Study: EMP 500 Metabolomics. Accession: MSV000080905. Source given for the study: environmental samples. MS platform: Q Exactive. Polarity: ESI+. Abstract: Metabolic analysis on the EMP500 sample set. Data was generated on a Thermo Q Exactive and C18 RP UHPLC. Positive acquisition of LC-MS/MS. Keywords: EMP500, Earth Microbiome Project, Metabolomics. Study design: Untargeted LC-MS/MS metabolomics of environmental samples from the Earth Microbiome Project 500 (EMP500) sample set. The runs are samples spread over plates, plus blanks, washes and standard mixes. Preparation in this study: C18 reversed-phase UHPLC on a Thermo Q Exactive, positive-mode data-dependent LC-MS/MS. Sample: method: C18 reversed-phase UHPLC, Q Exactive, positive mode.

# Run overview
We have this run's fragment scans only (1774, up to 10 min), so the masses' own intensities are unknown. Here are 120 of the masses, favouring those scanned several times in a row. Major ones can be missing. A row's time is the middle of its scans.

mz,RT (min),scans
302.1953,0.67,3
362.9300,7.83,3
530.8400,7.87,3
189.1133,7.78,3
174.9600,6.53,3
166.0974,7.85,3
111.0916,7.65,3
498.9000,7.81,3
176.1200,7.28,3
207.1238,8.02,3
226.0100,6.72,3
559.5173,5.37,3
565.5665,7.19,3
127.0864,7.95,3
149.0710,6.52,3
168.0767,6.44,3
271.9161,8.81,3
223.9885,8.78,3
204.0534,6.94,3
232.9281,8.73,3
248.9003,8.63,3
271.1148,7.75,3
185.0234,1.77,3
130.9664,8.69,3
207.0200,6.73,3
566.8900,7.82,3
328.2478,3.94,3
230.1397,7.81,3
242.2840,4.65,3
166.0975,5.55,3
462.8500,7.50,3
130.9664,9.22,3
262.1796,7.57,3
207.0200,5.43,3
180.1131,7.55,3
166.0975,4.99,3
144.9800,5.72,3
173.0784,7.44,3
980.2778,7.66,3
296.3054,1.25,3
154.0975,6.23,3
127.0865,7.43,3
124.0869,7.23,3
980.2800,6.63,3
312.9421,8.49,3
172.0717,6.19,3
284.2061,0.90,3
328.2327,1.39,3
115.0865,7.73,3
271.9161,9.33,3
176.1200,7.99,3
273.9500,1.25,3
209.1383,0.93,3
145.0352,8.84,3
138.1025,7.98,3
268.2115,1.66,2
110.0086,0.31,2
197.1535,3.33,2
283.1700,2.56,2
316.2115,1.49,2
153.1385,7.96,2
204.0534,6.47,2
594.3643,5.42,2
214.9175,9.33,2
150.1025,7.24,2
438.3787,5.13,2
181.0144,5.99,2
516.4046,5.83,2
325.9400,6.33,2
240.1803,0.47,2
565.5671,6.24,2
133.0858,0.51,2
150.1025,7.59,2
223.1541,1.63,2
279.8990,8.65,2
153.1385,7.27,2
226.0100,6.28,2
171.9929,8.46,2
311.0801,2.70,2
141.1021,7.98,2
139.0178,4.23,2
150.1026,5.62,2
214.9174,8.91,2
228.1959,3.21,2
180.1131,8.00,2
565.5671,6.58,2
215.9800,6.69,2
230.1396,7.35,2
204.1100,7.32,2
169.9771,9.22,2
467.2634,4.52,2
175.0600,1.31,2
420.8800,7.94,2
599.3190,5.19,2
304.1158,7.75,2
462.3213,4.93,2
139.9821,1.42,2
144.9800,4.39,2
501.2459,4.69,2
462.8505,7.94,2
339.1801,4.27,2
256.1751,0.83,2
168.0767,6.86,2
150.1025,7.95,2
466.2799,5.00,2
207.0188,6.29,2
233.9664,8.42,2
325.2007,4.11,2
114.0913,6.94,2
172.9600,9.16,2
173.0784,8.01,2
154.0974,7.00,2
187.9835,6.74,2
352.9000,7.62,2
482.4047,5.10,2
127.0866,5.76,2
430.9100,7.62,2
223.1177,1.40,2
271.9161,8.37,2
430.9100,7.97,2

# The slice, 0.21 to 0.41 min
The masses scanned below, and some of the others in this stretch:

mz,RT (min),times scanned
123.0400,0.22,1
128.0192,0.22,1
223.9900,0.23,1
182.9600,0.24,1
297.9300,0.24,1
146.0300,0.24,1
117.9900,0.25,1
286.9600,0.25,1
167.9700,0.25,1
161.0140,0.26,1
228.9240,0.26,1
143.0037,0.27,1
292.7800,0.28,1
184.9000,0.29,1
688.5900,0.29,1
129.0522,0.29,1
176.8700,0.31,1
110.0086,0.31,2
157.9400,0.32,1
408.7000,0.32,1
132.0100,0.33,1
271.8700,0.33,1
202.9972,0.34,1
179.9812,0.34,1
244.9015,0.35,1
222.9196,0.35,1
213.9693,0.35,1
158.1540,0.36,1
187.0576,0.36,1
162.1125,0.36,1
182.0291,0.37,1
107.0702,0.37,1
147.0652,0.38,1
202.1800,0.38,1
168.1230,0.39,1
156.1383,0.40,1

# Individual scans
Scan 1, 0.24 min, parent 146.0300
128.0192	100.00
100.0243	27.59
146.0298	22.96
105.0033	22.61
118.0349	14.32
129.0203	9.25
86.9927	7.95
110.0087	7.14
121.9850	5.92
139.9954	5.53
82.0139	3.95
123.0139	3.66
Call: Probably not a sample metabolite as such: magnesium adduct ion, MgC3H8NO4+. (p = 0.95)

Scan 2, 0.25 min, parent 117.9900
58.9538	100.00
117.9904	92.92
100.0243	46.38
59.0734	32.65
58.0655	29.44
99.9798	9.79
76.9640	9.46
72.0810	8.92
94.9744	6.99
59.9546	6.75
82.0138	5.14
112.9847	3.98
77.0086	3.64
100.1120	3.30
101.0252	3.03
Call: Probably not a sample metabolite as such: magnesium adduct ion, MgC2H5NOCl+. (p = 0.74)

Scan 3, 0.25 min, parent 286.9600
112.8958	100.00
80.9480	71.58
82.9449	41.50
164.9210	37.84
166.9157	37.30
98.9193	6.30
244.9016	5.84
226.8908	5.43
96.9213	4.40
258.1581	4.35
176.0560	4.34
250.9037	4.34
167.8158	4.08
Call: Likely inorganic or metal-containing ion. (p = 0.80)

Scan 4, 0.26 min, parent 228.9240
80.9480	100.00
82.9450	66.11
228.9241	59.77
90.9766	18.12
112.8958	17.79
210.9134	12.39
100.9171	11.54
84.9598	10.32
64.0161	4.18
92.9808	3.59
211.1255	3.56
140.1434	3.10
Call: Likely inorganic or metal-containing ion. (p = 0.80)

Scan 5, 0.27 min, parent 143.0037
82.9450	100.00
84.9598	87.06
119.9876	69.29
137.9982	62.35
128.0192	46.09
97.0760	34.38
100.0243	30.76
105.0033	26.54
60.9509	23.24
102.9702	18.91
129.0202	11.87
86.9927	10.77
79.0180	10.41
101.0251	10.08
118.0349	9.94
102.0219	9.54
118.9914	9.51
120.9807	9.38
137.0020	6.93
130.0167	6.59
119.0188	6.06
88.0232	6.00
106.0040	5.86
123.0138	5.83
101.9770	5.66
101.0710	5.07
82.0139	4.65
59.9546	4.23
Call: Probably not a sample metabolite as such: calcium adduct ion, CaC7H5N+. (p = 0.60)

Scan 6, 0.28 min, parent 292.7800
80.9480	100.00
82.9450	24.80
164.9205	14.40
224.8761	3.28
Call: Likely inorganic or metal-containing ion. (p = 0.80)

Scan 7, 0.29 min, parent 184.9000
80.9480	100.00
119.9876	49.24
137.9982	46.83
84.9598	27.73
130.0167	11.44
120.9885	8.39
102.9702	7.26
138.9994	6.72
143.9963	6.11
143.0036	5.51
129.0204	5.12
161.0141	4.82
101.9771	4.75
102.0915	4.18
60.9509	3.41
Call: Likely inorganic or metal-containing ion. A better scan would help confirm this. (p = 0.75)

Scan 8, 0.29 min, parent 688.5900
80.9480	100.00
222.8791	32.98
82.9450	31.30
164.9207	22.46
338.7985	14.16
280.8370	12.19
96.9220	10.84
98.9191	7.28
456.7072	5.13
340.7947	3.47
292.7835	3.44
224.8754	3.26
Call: Likely inorganic or metal-containing ion. (p = 0.65)

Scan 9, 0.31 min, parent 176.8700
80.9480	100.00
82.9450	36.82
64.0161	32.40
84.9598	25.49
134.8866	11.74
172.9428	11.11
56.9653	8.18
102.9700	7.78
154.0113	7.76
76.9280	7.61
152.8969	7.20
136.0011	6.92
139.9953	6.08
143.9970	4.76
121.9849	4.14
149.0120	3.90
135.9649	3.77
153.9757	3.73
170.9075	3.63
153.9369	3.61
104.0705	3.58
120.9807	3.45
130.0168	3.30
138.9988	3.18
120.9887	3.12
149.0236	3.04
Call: Likely inorganic or metal-containing ion. (p = 0.80)

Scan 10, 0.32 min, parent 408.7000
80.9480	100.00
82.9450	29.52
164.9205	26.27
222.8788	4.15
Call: Likely inorganic or metal-containing ion. (p = 0.80)

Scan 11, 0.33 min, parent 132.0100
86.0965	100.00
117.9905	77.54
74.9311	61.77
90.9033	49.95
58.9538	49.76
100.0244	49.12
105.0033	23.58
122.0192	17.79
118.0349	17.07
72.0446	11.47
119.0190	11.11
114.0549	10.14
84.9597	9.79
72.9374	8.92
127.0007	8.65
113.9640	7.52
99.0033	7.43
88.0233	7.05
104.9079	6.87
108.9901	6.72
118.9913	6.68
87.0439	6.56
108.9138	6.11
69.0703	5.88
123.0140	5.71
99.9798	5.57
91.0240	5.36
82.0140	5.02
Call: Low-mass fragments fit 72.0446 C3H6NO+.

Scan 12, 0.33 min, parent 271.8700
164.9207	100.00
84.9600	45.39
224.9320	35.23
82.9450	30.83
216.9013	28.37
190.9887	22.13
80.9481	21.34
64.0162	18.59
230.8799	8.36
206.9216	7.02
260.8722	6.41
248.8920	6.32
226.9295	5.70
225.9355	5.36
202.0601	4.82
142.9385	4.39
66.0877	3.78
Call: Likely inorganic or metal-containing ion. (p = 0.80)

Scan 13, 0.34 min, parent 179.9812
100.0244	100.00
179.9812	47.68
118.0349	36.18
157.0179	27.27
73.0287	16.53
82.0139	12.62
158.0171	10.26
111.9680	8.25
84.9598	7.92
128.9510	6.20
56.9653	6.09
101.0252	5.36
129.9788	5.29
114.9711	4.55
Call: Precursor loses SO3 to 100.0244.

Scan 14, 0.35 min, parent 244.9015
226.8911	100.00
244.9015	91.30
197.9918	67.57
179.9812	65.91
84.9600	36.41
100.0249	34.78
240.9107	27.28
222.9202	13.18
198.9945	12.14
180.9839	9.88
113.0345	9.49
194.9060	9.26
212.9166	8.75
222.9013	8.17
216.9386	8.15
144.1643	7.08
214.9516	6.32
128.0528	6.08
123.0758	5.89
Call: Likely inorganic or metal-containing ion. (p = 0.65)

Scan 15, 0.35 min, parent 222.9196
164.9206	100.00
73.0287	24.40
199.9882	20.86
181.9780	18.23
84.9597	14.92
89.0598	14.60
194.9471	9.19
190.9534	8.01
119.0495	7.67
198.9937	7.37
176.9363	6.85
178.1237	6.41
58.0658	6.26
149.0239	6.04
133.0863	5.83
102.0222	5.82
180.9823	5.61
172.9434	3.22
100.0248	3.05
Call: No annotation.

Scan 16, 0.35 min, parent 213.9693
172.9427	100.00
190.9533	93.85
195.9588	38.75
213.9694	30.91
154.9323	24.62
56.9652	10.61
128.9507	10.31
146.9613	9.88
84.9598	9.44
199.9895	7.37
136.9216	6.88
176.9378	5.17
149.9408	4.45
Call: Likely inorganic or metal-containing ion. (p = 0.80)

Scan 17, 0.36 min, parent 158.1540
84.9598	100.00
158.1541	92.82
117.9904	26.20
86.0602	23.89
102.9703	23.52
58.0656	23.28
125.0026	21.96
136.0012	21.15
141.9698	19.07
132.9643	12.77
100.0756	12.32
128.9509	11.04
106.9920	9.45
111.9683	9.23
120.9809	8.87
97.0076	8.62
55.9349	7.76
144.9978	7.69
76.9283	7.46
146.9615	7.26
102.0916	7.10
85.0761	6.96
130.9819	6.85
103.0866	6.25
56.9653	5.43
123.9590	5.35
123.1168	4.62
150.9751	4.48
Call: Ion formula probably C9H20NO+. Much of the strong signal is not assigned to this ion.

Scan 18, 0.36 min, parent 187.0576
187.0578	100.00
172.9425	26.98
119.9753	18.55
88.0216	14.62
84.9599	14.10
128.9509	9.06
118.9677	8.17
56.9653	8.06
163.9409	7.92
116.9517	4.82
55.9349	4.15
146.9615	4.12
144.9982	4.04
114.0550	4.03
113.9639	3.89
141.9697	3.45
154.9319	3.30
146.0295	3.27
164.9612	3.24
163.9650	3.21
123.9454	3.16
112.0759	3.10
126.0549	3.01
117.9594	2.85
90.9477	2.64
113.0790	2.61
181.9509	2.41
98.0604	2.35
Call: Composition C6H12NaO5+; not identified further. Another ion of the same compound would help confirm this.

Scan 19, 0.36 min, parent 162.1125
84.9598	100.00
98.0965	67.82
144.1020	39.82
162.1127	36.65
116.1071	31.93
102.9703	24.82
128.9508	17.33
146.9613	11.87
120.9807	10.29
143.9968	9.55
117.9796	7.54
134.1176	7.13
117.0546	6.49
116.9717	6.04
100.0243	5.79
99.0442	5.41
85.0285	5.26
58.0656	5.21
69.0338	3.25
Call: Ion formula probably C7H16NO3+. A better scan would help confirm this.

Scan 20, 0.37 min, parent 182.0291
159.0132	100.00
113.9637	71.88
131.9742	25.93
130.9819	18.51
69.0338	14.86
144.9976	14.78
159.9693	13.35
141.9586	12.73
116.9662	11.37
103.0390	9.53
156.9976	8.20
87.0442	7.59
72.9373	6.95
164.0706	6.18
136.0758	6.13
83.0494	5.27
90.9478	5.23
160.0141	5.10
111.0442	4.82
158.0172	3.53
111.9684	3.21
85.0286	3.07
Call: Low-mass fragments fit 103.0390 C4H7O3+, 83.0494 C5H7O+, 69.0338 C4H5O+.

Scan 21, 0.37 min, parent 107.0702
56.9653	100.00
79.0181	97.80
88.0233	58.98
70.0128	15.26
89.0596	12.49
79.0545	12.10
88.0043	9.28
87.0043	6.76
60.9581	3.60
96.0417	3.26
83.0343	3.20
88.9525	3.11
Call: Ion formula probably C4H11O3+. Much of the strong signal is not assigned to this ion.

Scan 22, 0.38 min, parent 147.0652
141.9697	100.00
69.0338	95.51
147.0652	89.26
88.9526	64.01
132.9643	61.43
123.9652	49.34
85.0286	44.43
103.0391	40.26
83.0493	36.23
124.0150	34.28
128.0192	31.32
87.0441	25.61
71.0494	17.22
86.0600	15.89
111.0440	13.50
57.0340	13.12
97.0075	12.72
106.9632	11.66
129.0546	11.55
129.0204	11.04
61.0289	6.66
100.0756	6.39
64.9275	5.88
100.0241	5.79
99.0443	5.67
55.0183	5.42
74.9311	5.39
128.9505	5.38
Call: Composition C6H11O4+; not identified further. Much of the strong signal is not assigned to this ion.

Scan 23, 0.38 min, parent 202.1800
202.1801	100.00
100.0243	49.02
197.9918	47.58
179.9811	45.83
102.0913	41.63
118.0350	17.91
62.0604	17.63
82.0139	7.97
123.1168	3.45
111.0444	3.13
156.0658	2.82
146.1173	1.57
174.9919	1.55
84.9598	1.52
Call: Composition C11H24NO2+; not identified further. Much of the strong signal is not assigned to this ion.

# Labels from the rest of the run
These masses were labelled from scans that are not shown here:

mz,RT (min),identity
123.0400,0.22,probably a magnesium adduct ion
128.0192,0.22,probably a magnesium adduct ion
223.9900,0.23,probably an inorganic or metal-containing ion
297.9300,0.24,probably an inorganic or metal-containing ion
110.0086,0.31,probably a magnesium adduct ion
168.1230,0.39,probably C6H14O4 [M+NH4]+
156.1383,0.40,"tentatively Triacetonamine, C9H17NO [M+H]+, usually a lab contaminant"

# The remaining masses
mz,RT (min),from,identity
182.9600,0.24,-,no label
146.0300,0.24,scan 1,probably a magnesium adduct ion
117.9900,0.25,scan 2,probably a magnesium adduct ion
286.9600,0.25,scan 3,probably an inorganic or metal-containing ion
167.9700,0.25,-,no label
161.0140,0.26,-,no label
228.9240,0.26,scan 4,probably an inorganic or metal-containing ion
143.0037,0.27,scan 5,probably a calcium adduct ion
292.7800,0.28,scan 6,probably an inorganic or metal-containing ion
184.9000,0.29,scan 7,probably an inorganic or metal-containing ion
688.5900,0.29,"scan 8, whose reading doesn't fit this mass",no label
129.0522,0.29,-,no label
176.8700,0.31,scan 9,probably an inorganic or metal-containing ion
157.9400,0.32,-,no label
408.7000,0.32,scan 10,probably an inorganic or metal-containing ion
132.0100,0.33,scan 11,no label
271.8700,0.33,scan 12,probably an inorganic or metal-containing ion
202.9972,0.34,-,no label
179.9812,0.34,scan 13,no label
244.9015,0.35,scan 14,probably an inorganic or metal-containing ion
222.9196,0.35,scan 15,no label
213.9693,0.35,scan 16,probably an inorganic or metal-containing ion
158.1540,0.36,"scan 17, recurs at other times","tentatively C9H20NO+ (the spectrum may be mixed) (perhaps background, or a peak's tail)"
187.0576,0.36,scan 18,probably C6H12NaO5+
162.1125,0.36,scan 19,tentatively C7H16NO3+
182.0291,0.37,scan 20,no label
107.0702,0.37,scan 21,tentatively C4H11O3+ (the spectrum may be mixed)
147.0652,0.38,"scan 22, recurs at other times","probably C6H11O4+ (the spectrum may be mixed) (perhaps background, or a peak's tail)"
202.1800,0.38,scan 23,probably C11H24NO2+ (the spectrum may be mixed)